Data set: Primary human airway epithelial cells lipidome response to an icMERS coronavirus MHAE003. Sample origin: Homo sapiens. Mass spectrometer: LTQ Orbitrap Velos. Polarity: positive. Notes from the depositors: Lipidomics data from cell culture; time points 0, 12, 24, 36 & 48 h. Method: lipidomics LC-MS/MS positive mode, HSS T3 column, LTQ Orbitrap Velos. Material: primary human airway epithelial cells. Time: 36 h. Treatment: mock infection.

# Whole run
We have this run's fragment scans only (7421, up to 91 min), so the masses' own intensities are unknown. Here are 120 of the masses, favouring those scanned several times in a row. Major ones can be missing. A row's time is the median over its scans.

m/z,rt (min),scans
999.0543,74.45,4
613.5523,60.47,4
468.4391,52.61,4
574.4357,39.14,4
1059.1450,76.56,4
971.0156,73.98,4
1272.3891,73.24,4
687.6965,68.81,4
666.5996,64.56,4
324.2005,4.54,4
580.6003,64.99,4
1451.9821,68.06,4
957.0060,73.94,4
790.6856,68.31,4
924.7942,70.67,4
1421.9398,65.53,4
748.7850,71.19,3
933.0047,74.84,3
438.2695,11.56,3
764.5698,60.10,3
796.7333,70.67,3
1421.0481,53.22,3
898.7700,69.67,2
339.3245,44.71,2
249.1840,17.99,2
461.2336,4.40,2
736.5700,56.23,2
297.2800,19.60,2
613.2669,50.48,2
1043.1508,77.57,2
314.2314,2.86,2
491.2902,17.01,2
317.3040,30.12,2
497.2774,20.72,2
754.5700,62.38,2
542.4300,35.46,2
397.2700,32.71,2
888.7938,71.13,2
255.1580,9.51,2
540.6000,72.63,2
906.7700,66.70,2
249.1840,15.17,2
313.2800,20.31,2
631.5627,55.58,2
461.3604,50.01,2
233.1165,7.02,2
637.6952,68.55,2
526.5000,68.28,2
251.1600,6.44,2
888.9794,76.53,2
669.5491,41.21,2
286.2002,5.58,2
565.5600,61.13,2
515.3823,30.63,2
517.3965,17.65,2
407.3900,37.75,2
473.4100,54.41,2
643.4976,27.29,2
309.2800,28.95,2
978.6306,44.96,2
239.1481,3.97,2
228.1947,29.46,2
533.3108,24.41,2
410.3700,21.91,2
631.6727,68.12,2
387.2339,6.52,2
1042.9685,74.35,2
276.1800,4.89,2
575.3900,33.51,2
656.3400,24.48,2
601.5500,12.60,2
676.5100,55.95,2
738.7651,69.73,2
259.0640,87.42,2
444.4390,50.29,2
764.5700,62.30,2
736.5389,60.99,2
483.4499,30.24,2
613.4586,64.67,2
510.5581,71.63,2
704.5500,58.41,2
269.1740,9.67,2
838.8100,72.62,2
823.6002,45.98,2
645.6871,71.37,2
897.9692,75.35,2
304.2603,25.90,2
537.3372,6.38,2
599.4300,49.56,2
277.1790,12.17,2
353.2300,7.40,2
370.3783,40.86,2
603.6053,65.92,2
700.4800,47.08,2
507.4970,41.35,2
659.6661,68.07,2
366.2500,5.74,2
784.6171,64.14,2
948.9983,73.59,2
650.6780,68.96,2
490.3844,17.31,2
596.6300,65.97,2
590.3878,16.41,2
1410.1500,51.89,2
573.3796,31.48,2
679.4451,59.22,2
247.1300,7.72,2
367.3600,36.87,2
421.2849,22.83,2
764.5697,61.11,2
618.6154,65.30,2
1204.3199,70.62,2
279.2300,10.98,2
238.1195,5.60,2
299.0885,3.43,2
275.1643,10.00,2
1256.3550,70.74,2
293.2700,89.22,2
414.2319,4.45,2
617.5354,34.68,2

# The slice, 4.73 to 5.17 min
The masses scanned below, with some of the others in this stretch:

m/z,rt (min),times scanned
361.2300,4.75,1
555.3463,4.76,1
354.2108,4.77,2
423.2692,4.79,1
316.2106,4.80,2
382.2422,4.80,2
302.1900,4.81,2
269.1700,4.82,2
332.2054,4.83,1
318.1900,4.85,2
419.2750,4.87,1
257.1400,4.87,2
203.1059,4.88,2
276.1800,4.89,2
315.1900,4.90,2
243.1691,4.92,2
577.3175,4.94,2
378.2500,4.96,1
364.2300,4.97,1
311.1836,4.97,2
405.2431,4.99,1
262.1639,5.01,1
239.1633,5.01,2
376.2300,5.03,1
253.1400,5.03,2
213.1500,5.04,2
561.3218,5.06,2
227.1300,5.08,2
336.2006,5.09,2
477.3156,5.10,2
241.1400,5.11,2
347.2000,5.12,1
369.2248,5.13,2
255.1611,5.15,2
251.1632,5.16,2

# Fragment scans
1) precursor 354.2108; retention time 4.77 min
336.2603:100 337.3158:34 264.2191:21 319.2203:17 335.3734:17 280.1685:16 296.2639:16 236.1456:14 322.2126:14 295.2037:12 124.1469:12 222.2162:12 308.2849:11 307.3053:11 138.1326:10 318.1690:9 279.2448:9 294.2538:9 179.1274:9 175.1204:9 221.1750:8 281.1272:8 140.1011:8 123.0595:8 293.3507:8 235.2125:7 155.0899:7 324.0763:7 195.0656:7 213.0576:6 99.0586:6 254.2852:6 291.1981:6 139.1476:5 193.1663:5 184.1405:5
Small ions: 139.1476 C10H19+. Formula: undetermined. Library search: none.

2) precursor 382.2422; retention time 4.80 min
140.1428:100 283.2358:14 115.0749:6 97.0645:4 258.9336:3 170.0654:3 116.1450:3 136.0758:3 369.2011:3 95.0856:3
Tentative composition C17H36NO8+. Another ion of the same compound would help confirm this. Confidence 0.54.
Peak formulas, by exact mass: 97.0645 C6H9O+; 115.0749 C6H11O2+

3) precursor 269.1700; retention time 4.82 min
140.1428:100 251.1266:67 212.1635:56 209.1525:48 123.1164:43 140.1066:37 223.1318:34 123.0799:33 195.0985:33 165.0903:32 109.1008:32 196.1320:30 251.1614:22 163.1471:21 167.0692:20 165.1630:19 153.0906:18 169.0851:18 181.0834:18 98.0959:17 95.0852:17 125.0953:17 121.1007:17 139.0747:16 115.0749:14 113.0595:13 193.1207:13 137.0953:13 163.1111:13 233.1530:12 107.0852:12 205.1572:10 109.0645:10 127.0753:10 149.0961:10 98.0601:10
Mass differences fit H2O to 251.1614. Small ions: 149.0961 C10H13O+. Formula: undetermined. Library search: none.

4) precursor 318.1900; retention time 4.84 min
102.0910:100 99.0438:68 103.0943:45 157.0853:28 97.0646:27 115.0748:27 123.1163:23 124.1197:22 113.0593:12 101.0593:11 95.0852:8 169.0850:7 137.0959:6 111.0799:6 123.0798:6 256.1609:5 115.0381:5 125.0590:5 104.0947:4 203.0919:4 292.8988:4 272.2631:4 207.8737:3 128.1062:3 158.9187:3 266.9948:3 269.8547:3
Tentative composition C15H28NO6+. Confidence 0.50.
Peak formulas, by exact mass: 95.0852 C7H11+; 97.0646 C6H9O+; 99.0438 C5H7O2+; 101.0593 C5H9O2+; 111.0799 C7H11O+; 113.0593 C6H9O2+; 115.0381 C5H7O3+; 115.0748 C6H11O2+; 123.0798 C8H11O+; 123.1163 C9H15+; 125.0590 C7H9O2+; 137.0959 C9H13O+; 157.0853 C8H13O3+; 169.0850 C9H13O3+; 203.0919 C9H15O5+

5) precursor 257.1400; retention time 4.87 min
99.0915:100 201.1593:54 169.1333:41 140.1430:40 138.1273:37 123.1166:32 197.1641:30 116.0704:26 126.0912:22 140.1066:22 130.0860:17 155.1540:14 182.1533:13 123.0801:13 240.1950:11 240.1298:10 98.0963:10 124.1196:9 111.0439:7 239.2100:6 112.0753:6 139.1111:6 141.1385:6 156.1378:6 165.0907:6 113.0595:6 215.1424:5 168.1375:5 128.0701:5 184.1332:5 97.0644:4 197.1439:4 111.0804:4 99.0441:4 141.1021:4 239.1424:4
Small ions: 155.1540 C9H19N2+, 141.1385 C8H17N2+, 140.1430 C9H18N+, 138.1273 C9H16N+, 123.1166 C9H15+, 99.0915 C5H11N2+, 98.0963 C6H12N+. Formula: undetermined. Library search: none.

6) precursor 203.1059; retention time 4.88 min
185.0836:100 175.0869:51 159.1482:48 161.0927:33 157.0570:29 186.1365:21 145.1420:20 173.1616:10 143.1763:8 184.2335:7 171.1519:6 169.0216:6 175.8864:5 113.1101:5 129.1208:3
Ion formula C13H15O2+; adduct and structure open. A better scan would help confirm this. Some main peaks are unassigned, so the spectrum may be mixed.

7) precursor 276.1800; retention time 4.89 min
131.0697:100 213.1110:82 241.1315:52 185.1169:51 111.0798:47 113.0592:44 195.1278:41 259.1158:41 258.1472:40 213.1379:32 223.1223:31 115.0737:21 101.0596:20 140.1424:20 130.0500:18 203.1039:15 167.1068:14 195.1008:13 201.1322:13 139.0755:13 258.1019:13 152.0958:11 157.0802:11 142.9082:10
Tentative composition C13H26NO5+. Confidence 0.51.
Peak formulas, by exact mass: 101.0596 C5H9O2+; 111.0798 C7H11O+; 113.0592 C6H9O2+; 130.0500 C5H8NO3+; 131.0697 C6H11O3+; 139.0755 C8H11O2+; 140.1424 C9H18N+; 167.1068 C10H15O2+; 185.1169 C10H17O3+ (loss of C3H9NO2); 195.1008 C11H15O3+; 213.1110 C11H17O4+

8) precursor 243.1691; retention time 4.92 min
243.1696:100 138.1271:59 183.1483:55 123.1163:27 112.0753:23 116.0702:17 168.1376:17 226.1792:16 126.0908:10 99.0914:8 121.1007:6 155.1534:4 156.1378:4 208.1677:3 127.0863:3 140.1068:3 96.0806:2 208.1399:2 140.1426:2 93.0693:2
C12H23N2O3+; most likely C12H22N2O3 as [M+H]+. No structure assigned. Confidence 0.87.
Peak formulas, by exact mass: 99.0914 C5H11N2+; 112.0753 C6H10NO+; 116.0702 C5H10NO2+; 121.1007 C9H13+; 123.1163 C9H15+; 126.0908 C7H12NO+; 127.0863 C6H11N2O+; 138.1271 C9H16N+; 140.1068 C8H14NO+; 155.1534 C9H19N2+ (loss of C3H4O3); 156.1378 C9H18NO+ (loss of C3H5NO2); 168.1376 C10H18NO+ (loss of C2H5NO2); 183.1483 C10H19N2O+ (loss of C2H4O2); 243.1696 C12H23N2O3+ (precursor)

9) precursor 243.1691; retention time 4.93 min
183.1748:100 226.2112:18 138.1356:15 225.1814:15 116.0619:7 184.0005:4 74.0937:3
Ion formula C12H23N2O3+; adduct and structure open. A better scan would help confirm this.

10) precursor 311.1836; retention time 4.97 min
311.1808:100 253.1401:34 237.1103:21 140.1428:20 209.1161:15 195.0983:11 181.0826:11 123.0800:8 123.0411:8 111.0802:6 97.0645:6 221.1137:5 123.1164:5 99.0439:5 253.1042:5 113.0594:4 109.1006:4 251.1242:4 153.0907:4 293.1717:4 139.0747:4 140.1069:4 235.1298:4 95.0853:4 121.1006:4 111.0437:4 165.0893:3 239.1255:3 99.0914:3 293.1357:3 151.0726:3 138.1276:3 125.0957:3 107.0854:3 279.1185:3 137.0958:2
Small ions: 140.1428 C9H18N+, 138.1276 C9H16N+, 123.1164 C9H15+, 121.1006 C9H13+, 109.1006 C8H13+, 107.0854 C8H11+, 99.0914 C5H11N2+, 95.0853 C7H11+. Formula: undetermined. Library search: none.

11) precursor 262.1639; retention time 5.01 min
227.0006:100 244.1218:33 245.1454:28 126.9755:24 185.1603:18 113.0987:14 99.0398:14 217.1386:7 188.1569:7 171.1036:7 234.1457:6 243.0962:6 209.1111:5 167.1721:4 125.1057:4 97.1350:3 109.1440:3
Tentative composition C12H24NO5+. Another ion of the same compound would help confirm this. Some main peaks are unassigned, so the spectrum may be mixed.

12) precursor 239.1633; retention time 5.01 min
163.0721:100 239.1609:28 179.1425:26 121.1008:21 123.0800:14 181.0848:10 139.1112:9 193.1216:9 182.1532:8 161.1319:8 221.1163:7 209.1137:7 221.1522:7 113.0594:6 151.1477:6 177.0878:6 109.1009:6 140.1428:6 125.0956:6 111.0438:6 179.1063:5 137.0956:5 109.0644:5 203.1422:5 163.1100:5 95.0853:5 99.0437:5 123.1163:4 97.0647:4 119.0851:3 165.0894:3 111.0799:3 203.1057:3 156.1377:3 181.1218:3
Ion formula C14H23O3+; adduct and structure open.

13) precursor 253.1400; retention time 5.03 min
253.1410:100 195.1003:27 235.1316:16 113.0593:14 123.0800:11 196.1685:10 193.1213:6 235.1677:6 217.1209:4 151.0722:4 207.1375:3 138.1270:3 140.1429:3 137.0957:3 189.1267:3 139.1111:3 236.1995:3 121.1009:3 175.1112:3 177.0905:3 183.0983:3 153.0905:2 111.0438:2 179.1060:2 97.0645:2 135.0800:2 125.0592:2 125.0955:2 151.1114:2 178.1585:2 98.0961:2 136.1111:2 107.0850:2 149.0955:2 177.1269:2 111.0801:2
Tentative composition C12H22NaO4+. A better scan would help confirm this.

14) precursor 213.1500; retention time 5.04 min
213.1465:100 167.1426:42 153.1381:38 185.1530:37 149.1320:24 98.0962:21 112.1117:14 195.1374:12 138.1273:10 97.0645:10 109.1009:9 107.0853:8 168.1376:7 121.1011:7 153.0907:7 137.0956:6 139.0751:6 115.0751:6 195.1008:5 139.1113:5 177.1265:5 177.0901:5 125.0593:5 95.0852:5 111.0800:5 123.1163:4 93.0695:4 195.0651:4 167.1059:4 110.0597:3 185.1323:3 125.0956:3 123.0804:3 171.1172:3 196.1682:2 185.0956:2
C12H21O3+; most likely C12H20O3 as [M+H]+. No structure assigned. Confidence 0.72.
Peak formulas, by exact mass: 93.0695 C7H9+; 95.0852 C7H11+; 97.0645 C6H9O+; 107.0853 C8H11+; 109.1009 C8H13+; 111.0800 C7H11O+; 115.0751 C6H11O2+ (loss of C6H10O); 121.1011 C9H13+ (loss of C3H8O3); 123.0804 C8H11O+ (loss of C4H10O2); 123.1163 C9H15+ (loss of C3H6O3); 125.0593 C7H9O2+ (loss of C5H12O); 125.0956 C8H13O+ (loss of C4H8O2); 137.0956 C9H13O+ (loss of C3H8O2); 139.0751 C8H11O2+ (loss of C4H10O); 139.1113 C9H15O+ (loss of C3H6O2); 149.1320 C11H17+ (loss of CH2O2 + H2O); 153.0907 C9H13O2+ (loss of C3H8O); 167.1059 C10H15O2+ (loss of C2H6O); 167.1426 C11H19O+ (loss of CH2O2); 177.1265 C12H17O+ (loss of 2 H2O); 185.1530 C11H21O2+ (loss of CO); 195.1374 C12H19O2+ (loss of H2O); 213.1465 C12H21O3+ (precursor)

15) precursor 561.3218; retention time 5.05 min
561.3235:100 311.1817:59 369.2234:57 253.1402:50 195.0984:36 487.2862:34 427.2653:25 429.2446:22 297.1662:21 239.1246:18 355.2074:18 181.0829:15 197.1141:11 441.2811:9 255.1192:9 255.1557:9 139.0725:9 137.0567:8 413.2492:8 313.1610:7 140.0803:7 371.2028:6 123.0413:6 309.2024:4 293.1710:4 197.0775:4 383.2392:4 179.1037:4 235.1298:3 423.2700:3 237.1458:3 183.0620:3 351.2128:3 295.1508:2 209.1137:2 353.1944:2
Tentative composition C26H50NaO11+. Confidence 0.59.
Peak formulas, by exact mass: 123.0413 C5H8NaO2+; 137.0567 C6H10NaO2+; 139.0725 C6H12NaO2+; 179.1037 C9H16NaO2+; 181.0829 C8H14NaO3+; 183.0620 C7H12NaO4+; 195.0984 C9H16NaO3+; 197.0775 C8H14NaO4+; 197.1141 C9H18NaO3+; 209.1137 C10H18NaO3+; 235.1298 C12H20NaO3+; 237.1458 C12H22NaO3+; 239.1246 C11H20NaO4+; 253.1402 C12H22NaO4+; 255.1192 C11H20NaO5+; 255.1557 C12H24NaO4+; 293.1710 C15H26NaO4+; 295.1508 C14H24NaO5+; 297.1662 C14H26NaO5+; 309.2024 C16H30NaO4+; 311.1817 C15H28NaO5+; 313.1610 C14H26NaO6+; 351.2128 C18H32NaO5+; 355.2074 C17H32NaO6+; 369.2234 C18H34NaO6+; 371.2028 C17H32NaO7+; 383.2392 C19H36NaO6+; 413.2492 C20H38NaO7+; 429.2446 C20H38NaO8+; 561.3235 C26H50NaO11+ (precursor)

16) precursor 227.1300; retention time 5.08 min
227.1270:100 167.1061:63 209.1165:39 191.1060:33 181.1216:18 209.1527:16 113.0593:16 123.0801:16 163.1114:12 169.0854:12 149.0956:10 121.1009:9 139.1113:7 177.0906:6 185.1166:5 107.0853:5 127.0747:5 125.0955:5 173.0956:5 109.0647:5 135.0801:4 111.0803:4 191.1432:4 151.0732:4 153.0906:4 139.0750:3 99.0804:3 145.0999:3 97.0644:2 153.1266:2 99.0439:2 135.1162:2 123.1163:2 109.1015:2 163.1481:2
Small ions: 121.1009 C9H13+, 107.0853 C8H11+. Formula: undetermined. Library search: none.

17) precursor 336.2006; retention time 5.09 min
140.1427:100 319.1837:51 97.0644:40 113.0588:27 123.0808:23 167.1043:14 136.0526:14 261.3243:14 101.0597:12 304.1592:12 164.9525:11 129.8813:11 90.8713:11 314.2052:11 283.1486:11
Tentative composition C15H30NO7+. This spectrum alone may not be enough to confirm it. Confidence 0.74.
Peak formulas, by exact mass: 97.0644 C6H9O+; 101.0597 C5H9O2+; 113.0588 C6H9O2+; 123.0808 C8H11O+; 136.0526 C8H8O2+•

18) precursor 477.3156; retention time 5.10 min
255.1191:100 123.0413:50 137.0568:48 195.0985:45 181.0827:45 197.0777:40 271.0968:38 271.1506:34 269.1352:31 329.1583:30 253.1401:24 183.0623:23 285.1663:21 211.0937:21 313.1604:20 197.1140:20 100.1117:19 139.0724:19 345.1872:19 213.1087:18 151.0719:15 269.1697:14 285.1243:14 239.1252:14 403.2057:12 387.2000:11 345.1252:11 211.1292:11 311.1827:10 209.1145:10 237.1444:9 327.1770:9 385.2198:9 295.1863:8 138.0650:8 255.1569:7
Tentative composition C28H45O6+. A better scan would help confirm this. Some main peaks are unassigned, so the spectrum may be mixed.

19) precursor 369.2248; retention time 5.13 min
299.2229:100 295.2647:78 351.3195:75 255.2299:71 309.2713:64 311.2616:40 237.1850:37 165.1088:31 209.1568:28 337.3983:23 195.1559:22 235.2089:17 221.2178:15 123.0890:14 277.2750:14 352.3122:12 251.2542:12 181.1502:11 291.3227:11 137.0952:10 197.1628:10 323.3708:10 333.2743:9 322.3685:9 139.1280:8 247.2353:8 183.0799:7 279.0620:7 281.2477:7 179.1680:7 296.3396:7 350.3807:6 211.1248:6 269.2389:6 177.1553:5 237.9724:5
Tentative composition C20H33O6+. Some main peaks are unassigned, so the spectrum may be mixed.

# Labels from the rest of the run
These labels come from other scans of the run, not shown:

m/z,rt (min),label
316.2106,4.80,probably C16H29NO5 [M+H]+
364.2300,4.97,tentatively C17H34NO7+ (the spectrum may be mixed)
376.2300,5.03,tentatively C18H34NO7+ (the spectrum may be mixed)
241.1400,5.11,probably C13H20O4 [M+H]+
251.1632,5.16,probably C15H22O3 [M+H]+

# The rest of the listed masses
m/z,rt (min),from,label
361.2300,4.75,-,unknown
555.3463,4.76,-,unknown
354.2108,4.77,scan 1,unknown
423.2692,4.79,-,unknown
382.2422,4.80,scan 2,tentatively C17H36NO8+
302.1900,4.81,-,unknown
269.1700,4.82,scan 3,unknown
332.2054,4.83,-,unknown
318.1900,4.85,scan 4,tentatively C15H28NO6+
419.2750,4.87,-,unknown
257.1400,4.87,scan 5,unknown
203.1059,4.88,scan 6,probably C13H15O2+ (the spectrum may be mixed)
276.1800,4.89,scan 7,tentatively C13H26NO5+
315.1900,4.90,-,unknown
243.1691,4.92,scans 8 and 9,probably C12H22N2O3 [M+H]+
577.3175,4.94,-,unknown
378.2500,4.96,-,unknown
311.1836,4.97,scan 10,unknown
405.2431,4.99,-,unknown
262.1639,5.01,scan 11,tentatively C12H24NO5+ (the spectrum may be mixed)
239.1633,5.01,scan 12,probably C14H23O3+
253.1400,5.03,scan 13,tentatively C12H22NaO4+
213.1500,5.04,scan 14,probably C12H20O3 [M+H]+
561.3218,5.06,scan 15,tentatively C26H50NaO11+
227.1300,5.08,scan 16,unknown
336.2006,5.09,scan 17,tentatively C15H30NO7+
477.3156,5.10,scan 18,tentatively C28H45O6+ (the spectrum may be mixed)
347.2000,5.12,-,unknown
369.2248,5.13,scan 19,tentatively C20H33O6+ (the spectrum may be mixed)
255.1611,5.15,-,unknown